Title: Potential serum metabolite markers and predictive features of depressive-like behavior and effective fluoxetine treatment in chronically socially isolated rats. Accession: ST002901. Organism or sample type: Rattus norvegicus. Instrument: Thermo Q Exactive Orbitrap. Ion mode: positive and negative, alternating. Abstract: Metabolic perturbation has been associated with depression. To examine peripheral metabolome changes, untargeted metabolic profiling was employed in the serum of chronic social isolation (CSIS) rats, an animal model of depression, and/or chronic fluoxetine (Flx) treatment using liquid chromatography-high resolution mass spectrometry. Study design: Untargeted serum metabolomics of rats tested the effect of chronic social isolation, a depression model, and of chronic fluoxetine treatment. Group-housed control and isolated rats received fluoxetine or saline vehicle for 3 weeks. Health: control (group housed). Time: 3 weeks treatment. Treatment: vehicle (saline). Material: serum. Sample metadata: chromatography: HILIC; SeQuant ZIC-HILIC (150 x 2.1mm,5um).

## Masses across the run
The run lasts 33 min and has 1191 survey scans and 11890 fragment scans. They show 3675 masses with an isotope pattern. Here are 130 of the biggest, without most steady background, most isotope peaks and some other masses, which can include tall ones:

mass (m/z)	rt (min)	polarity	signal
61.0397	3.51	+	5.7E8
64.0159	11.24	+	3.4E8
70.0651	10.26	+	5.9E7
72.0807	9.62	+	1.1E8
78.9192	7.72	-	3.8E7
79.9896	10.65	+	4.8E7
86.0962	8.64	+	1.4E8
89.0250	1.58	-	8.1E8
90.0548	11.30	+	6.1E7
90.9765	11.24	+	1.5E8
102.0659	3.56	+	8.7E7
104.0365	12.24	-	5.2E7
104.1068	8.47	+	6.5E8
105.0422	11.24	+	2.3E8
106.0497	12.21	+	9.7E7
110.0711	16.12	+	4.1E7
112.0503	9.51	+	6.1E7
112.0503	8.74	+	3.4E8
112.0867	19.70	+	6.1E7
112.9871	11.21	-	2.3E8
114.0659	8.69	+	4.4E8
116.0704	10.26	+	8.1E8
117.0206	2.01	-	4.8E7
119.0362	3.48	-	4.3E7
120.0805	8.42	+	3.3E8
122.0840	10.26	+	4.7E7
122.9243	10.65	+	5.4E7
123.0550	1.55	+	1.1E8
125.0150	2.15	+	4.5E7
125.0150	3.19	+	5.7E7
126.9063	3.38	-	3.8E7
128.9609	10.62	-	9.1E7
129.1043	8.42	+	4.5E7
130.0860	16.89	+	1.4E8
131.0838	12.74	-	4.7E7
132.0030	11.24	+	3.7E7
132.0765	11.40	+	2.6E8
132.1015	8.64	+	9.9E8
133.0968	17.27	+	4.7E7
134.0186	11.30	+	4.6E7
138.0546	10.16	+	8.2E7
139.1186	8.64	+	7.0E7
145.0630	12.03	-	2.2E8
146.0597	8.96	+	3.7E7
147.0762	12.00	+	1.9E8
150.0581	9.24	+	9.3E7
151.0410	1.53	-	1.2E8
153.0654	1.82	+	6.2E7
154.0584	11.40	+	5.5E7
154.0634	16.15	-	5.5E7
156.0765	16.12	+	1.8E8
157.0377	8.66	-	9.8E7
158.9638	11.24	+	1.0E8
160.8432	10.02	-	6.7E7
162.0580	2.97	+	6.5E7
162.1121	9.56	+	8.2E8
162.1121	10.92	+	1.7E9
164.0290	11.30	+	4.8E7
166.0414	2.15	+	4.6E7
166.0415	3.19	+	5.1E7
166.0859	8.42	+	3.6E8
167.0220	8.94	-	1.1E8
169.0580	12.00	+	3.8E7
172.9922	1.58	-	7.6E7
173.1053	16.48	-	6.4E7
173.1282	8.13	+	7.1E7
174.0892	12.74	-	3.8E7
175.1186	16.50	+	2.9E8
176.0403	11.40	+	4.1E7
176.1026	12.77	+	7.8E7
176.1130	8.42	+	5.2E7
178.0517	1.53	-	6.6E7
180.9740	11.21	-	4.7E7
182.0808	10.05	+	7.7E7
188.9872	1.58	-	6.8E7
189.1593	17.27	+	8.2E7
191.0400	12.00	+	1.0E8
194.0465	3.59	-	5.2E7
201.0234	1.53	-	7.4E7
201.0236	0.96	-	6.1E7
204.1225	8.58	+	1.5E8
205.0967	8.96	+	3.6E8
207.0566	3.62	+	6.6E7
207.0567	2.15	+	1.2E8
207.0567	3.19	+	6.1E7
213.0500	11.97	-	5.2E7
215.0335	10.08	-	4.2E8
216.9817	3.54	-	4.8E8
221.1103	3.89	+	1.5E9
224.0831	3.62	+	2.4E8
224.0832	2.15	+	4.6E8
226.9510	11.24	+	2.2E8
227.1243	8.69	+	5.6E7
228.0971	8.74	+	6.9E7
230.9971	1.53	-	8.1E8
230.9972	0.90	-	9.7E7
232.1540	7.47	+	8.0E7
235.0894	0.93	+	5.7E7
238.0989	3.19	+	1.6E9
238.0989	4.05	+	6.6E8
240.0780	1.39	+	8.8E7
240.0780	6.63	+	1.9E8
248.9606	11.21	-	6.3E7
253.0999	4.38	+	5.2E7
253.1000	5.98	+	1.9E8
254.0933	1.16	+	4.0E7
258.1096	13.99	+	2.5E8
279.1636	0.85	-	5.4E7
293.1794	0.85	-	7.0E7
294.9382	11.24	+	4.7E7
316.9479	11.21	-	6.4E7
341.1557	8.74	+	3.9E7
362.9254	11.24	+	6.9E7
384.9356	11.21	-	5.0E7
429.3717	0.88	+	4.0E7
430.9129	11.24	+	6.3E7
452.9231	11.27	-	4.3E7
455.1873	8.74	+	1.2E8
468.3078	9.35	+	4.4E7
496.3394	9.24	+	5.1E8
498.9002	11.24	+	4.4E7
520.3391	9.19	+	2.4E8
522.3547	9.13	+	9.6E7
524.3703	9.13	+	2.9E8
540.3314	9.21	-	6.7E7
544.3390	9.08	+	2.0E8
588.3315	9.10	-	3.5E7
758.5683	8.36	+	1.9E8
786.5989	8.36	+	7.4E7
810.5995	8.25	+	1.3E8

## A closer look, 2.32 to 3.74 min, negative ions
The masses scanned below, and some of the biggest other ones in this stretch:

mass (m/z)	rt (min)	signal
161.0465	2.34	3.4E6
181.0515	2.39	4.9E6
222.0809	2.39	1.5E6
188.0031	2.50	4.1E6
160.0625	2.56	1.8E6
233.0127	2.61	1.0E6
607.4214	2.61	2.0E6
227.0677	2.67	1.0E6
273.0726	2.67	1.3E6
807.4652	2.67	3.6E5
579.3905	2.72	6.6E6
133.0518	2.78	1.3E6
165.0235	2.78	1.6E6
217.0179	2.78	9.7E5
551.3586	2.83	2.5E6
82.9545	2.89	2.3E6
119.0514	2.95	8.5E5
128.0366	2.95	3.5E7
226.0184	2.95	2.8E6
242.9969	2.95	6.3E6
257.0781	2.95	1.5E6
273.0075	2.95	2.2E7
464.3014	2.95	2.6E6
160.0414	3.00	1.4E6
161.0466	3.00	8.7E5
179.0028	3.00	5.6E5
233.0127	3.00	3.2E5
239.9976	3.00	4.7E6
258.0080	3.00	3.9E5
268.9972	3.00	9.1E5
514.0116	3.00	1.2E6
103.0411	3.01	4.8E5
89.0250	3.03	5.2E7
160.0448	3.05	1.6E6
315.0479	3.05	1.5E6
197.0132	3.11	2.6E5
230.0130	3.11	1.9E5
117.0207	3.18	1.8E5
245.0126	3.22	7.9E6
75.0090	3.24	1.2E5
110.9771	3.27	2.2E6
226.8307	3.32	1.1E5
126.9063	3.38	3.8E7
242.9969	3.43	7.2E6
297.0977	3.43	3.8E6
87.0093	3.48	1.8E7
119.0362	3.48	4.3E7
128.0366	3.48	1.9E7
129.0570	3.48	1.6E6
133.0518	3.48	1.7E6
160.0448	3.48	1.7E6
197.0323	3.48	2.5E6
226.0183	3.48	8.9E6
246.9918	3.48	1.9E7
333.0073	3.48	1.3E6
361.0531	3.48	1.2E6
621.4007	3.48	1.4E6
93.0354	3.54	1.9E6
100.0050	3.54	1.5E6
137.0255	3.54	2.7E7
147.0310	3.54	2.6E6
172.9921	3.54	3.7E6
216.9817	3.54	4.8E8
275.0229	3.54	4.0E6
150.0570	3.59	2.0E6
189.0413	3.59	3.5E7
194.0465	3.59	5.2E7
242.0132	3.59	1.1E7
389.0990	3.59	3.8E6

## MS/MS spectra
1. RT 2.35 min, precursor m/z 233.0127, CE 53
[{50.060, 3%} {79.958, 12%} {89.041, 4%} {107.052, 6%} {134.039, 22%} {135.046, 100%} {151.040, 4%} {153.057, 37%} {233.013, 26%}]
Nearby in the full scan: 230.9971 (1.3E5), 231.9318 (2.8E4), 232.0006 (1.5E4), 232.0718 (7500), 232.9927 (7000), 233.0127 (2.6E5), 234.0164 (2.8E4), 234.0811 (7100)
Likely formula C8H10O6S ([M-H]-, ion C8H9O6S-).
Structure candidates for C8H10O6S [M-H]-, most likely first:
- CC(O)c1ccc(O)c(OS(=O)(=O)O)c1 (in silico), p=0.13
- CC(O)c1ccc(OS(=O)(=O)O)c(O)c1 (in silico), p=0.04
- not listed, p=0.83
Peak formulas, by exact mass:
- 89.041 C7H5-
- 135.046 C8H7O2-
- 153.057 C8H9O3-
- 233.013 C8H9O6S- (precursor)

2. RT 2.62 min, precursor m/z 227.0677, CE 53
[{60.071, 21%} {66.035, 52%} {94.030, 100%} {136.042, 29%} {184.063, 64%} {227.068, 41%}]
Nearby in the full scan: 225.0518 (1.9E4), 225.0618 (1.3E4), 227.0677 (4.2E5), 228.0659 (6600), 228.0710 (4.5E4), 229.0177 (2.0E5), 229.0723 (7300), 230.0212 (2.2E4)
deoxyuridine, O=c1ccn(C2CC(O)C(CO)O2)c(=O)[nH]1; C9H12N2O5, [M-H]-. No standard was run.
Structure candidates for C9H12N2O5 [M-H]-, most likely first:
- deoxyuridine, O=c1ccn(C2CC(O)C(CO)O2)c(=O)[nH]1, p=0.91
- not listed, p=0.09
Peak formulas, by exact mass:
- 66.035 C4H4N-
- 94.030 C5H4NO-
- 184.063 C8H10NO4-
- 227.068 C9H11N2O5- (precursor)

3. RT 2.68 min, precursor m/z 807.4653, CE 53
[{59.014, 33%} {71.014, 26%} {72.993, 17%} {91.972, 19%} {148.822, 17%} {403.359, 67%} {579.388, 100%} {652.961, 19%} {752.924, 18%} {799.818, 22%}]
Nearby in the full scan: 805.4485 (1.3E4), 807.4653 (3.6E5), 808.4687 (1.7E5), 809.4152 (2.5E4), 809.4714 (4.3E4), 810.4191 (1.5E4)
Formula: undetermined. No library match.

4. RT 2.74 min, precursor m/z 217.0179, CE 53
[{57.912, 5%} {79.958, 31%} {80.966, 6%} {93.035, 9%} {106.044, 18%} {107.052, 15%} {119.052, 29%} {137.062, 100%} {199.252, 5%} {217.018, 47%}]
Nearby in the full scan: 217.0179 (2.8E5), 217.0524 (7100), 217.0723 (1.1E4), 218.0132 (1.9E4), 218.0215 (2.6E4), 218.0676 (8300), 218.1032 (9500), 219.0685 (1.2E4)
Likely formula C8H10O5S ([M-H]-, ion C8H9O5S-).
Structure candidates for C8H10O5S [M-H]-, most likely first:
- Tyrosol 4-sulfate, O=S(=O)(O)Oc1ccc(CCO)cc1, p=0.44
- not listed, p=0.56
Peak formulas, by exact mass:
- 80.966 HO3S-
- 93.035 C6H5O-
- 106.044 C7H6O-•
- 137.062 C8H9O2-
- 217.018 C8H9O5S- (precursor)

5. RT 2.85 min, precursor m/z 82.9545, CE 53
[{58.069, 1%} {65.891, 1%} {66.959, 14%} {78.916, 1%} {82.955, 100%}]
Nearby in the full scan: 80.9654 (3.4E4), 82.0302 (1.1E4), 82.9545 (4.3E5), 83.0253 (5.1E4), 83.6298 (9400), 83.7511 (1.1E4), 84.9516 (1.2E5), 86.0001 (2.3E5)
Likely inorganic or metal-containing ion.

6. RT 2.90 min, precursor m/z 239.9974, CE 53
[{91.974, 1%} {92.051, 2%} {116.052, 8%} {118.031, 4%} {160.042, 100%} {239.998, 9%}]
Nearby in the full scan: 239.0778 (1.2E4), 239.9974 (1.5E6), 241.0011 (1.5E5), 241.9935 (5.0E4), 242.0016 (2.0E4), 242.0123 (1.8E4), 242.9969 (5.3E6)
Likely formula C9H7NO5S ([M-H]-, ion C9H6NO5S-).
Peak formulas, by exact mass:
- 160.042 C9H6NO2-
- 239.998 C9H6NO5S- (precursor)

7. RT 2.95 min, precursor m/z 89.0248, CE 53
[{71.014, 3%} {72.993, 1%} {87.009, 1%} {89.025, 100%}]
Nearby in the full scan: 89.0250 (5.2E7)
Likely formula C3H6O3 ([M-H]-, ion C3H5O3-).
Structure candidates for C3H6O3 [M-H]-, most likely first:
- Lactic acid, CC(O)C(=O)O, p=0.12
- 1,1-dihydroxypropan-2-one, CC(=O)C(O)O, p=0.08
- Dihydroxyacetone, O=C(CO)CO, p=0.06
- prop-2-ene-1,1,2-triol, C=C(O)C(O)O, p=0.05
- 3,3-dihydroxypropanal, O=CCC(O)O, p=0.04
- not listed, p=0.65
Peak formulas, by exact mass:
- 71.014 C3H3O2-
- 72.993 C2HO3-
- 89.025 C3H5O3- (precursor)

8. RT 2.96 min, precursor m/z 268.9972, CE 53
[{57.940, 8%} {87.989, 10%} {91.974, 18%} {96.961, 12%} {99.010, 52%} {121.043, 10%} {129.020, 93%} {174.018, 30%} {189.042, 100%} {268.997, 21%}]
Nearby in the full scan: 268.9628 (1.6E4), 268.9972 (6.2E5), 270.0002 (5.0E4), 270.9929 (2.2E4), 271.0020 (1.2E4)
Likely formula C7H10O9S ([M-H]-, ion C7H9O9S-).
Structure candidates for C7H10O9S [M-H]-, most likely first:
- COC1=C(OS(=O)(=O)O)C(=O)OC1C(O)CO (in silico), p=0.13
- COC1=C(OS(=O)(=O)O)C(C(O)CO)OC1=O (in silico), p=0.08
- not listed, p=0.79
Peak formulas, by exact mass:
- 96.961 HO4S-
- 99.010 C4H3O3-
- 129.020 C5H5O4-
- 174.018 C6H6O6-•
- 189.042 C7H9O6-
- 268.997 C7H9O9S- (precursor)

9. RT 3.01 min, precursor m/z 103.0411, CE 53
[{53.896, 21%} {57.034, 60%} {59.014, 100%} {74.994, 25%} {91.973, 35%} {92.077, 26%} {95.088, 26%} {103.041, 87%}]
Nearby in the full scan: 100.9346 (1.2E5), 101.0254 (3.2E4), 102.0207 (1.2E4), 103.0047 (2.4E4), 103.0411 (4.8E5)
Formula: undetermined. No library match.

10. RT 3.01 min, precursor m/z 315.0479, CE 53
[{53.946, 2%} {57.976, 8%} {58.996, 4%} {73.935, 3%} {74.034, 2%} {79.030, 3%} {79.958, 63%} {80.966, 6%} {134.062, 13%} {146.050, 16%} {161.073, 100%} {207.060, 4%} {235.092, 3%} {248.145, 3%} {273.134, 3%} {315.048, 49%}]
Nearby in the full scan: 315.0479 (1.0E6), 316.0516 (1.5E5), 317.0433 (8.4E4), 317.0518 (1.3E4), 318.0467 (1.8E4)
Tentative composition C12H15N2O4S2-.
Structure candidates for C12H16N2O4S2 [M-H]-, most likely first:
- Cc1ccc(OS(=O)(=O)O)c(C)c1NC1=NCCCS1 (in silico), p=0.14
- not listed, p=0.86
Peak formulas, by exact mass:
- 57.976 CNS-
- 80.966 HO3S-
- 134.062 C8H8NO-
- 146.050 C8H6N2O-•
- 161.073 C9H9N2O-
- 315.048 C12H15N2O4S2- (precursor)

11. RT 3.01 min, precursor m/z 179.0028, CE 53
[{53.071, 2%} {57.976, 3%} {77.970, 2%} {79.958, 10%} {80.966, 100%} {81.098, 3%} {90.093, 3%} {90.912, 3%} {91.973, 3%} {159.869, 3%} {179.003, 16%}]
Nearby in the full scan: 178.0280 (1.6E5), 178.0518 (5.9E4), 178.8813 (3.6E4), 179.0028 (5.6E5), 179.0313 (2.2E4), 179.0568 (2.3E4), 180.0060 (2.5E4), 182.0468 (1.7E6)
Likely inorganic or metal-containing ion.

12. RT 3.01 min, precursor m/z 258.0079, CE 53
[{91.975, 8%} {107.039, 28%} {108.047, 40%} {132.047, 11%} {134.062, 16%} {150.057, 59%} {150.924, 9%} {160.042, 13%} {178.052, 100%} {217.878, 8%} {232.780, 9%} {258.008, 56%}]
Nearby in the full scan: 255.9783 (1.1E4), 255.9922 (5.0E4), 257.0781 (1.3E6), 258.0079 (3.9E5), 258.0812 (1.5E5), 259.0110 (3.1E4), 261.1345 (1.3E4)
Tentative composition C9H8NO6S-.
Peak formulas, by exact mass:
- 134.062 C8H8NO-
- 150.057 C8H8NO2-
- 178.052 C9H8NO3-
- 258.008 C9H8NO6S- (precursor)

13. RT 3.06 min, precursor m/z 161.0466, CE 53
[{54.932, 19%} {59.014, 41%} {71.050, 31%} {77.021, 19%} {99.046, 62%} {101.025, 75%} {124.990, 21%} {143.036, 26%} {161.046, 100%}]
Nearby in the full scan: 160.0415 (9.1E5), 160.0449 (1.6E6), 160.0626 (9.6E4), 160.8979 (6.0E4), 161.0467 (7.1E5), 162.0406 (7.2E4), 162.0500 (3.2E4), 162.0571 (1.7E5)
The ion is C6H9O5-.
Peak formulas, by exact mass:
- 59.014 C2H3O2-
- 71.050 C4H7O-
- 99.046 C5H7O2-
- 101.025 C4H5O3-
- 143.036 C6H7O4-
- 161.046 C6H9O5- (precursor)

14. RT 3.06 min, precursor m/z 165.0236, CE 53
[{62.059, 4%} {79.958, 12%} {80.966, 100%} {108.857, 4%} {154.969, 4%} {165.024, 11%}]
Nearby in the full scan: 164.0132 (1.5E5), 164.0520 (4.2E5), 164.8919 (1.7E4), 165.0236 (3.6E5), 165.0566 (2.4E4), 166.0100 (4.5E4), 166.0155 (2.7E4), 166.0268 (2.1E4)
Likely inorganic or metal-containing ion.

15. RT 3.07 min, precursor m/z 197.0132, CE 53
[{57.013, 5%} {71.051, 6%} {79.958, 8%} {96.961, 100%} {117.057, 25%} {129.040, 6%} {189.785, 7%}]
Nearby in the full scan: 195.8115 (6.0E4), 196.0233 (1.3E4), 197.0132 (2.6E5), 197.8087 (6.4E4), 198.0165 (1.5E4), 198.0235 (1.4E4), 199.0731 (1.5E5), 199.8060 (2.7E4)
Likely inorganic or metal-containing ion.

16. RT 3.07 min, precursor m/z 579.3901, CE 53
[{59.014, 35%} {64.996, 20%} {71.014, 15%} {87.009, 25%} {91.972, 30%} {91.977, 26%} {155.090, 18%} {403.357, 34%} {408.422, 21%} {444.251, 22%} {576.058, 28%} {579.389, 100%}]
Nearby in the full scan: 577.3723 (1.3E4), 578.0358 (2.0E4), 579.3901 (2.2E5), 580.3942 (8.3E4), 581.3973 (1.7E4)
The ion is C33H55O8-. This scan alone may not settle the call.

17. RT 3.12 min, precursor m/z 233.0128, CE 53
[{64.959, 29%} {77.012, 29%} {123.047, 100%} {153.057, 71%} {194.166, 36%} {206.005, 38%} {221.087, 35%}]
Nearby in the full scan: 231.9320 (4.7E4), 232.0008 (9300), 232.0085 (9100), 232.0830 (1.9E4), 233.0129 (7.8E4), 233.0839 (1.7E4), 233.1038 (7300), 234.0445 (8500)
The ion is C8H9O6S-. This scan alone may not settle the call.

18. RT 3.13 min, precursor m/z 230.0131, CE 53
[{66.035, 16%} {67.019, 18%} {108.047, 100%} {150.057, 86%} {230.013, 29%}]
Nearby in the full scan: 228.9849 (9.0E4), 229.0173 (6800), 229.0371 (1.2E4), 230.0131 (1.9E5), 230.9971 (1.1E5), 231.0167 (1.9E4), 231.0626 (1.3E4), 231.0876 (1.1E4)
The ion is C8H8NO5S-.
Peak formulas, by exact mass:
- 66.035 C4H4N-
- 67.019 C4H3O-
- 150.057 C8H8NO2-
- 230.013 C8H8NO5S- (precursor)

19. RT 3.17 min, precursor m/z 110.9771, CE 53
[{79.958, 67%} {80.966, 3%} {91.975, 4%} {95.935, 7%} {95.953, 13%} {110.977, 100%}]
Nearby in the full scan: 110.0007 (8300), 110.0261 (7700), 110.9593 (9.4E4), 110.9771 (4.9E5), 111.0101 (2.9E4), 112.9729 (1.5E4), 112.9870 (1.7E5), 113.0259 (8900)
Likely inorganic or metal-containing ion.

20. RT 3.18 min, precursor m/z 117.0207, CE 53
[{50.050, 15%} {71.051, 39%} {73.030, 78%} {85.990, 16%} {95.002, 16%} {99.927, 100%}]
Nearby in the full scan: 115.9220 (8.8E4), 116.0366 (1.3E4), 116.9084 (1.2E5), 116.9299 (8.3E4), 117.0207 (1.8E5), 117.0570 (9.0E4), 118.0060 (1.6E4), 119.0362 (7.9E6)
Formula: undetermined. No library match. The spectrum may be mixed.

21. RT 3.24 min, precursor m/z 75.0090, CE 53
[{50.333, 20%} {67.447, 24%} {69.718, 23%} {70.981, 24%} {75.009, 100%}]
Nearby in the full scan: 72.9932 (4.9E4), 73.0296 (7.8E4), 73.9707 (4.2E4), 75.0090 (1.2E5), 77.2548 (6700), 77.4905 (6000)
Tentative composition C2H3O3-. May be an in-source fragment.

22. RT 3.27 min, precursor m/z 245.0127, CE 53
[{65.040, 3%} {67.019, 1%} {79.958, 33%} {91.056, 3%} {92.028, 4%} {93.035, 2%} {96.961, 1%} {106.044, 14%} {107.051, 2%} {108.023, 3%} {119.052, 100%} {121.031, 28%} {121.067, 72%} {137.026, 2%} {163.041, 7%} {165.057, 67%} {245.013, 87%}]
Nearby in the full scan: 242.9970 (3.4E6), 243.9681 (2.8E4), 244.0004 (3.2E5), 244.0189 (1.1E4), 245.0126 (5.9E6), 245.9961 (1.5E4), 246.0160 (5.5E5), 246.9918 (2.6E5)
Tentative composition C9H9O6S-. This scan alone may not settle the call.

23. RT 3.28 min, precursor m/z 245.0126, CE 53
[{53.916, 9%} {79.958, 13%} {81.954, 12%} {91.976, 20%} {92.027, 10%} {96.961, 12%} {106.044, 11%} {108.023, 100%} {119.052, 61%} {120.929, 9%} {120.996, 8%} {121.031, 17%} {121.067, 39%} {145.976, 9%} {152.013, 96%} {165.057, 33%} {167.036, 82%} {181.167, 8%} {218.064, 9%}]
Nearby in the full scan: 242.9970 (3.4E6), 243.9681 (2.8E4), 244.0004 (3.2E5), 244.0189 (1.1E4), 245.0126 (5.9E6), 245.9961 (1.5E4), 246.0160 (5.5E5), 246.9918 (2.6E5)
Likely formula C9H10O6S ([M-H]-, ion C9H9O6S-).
Structure candidates for C9H10O6S [M-H]-, most likely first:
- 2-[4-(sulfooxy)phenyl]propanoic acid, CC(C(=O)O)c1ccc(OS(=O)(=O)O)cc1, p=0.23
- 3-(3-Hydroxyphenyl)propionic acid sulfate, O=C(O)CCc1cccc(OS(=O)(=O)O)c1, p=0.08
- not listed, p=0.69
Peak formulas, by exact mass:
- 96.961 HO4S-
- 108.023 C6H4O2-•
- 120.996 C3H5O3S-
- 152.013 C7H4O4-•
- 165.057 C9H9O3-
- 167.036 C8H7O4-

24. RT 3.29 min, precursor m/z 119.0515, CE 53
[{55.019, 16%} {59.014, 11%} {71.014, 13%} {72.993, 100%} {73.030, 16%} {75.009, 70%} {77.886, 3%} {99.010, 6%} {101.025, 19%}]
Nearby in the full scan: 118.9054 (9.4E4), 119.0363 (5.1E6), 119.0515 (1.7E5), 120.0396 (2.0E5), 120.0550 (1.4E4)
Formula: undetermined. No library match. The spectrum may be mixed.

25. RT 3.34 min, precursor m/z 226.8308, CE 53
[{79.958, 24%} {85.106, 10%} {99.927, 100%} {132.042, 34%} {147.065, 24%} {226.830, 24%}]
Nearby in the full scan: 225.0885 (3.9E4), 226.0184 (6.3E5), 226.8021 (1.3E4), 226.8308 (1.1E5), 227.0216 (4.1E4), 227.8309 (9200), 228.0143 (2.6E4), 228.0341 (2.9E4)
Likely inorganic or metal-containing ion.

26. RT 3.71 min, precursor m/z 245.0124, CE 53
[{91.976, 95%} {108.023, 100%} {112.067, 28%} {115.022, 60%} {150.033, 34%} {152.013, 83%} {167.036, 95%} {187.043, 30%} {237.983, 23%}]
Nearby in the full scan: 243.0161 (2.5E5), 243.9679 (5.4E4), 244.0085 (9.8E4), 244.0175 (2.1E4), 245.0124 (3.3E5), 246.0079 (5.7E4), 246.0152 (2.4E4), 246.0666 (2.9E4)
Likely formula C9H10O6S ([M-H]-, ion C9H9O6S-). This scan alone may not settle the call.
Structure candidates for C9H10O6S [M-H]-, most likely first:
- COc1cc(C(C)=O)ccc1OS(=O)(=O)O (in silico), p=0.12
- Paeonol sulfate, COc1ccc(C(C)=O)c(OS(=O)(=O)O)c1, p=0.04
- not listed, p=0.84
Peak formulas, by exact mass:
- 108.023 C6H4O2-•
- 115.022 C5H7OS-
- 150.033 C8H6O3-•
- 152.013 C7H4O4-•
- 167.036 C8H7O4-

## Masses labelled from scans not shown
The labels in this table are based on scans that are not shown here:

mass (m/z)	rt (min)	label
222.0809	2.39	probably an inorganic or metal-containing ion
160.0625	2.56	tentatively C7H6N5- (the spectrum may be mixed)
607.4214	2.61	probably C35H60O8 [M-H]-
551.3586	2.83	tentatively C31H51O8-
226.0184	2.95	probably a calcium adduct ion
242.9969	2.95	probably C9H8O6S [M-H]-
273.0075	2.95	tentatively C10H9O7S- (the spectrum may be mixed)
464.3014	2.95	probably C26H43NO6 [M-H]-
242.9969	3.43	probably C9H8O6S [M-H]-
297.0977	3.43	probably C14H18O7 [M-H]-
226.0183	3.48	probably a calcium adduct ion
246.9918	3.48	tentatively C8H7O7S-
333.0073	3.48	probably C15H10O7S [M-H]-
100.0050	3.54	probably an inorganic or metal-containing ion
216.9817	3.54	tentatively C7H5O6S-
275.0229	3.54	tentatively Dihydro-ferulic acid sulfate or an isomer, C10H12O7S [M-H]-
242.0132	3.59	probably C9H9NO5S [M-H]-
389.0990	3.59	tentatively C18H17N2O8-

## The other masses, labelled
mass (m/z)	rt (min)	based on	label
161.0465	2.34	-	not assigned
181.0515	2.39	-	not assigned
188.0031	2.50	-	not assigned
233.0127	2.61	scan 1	probably C8H10O6S [M-H]-
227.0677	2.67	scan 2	deoxyuridine, C9H12N2O5 [M-H]-
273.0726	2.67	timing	probably [M+HCOO]- of the molecule that gives 227.0677 (deoxyuridine)
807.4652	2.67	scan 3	not assigned
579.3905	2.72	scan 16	probably C33H55O8-
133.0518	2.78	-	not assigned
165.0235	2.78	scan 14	probably an inorganic or metal-containing ion
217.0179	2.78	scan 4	probably C8H10O5S [M-H]-
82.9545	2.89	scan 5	probably an inorganic or metal-containing ion
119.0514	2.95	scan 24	not assigned
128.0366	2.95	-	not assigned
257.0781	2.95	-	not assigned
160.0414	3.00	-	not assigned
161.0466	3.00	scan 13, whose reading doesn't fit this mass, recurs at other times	not assigned (perhaps background, or a peak's tail)
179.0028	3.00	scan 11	probably an inorganic or metal-containing ion
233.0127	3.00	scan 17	probably C8H9O6S-
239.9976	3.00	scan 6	probably C9H7NO5S [M-H]-
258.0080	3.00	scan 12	tentatively C9H8NO6S-
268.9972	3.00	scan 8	probably C7H10O9S [M-H]-
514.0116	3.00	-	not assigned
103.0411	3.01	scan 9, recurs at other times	not assigned (perhaps background, or a peak's tail)
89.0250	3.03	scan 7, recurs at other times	probably C3H6O3 [M-H]- (perhaps background, or a peak's tail)
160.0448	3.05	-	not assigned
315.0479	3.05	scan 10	tentatively C12H15N2O4S2-
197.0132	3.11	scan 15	probably an inorganic or metal-containing ion
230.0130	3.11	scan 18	C8H8NO5S-
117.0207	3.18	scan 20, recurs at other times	not assigned (perhaps background, or a peak's tail)
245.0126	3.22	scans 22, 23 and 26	probably C9H10O6S [M-H]-
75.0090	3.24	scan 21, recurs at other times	tentatively C2H3O3- (perhaps background, or a peak's tail)
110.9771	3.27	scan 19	probably an inorganic or metal-containing ion
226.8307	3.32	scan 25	probably an inorganic or metal-containing ion
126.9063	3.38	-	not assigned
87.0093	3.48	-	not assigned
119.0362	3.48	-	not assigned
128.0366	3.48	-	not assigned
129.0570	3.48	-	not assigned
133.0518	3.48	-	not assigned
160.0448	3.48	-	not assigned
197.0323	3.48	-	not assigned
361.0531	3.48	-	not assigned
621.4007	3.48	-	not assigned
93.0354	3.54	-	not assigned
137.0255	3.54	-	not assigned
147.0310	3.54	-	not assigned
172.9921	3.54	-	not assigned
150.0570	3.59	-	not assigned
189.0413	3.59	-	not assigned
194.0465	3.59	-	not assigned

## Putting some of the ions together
- At 2.67 min, 2 masses probably come from one molecule, deoxyuridine (C9H12N2O5): 227.0677 [M-H]- and 273.0726 [M+HCOO]-.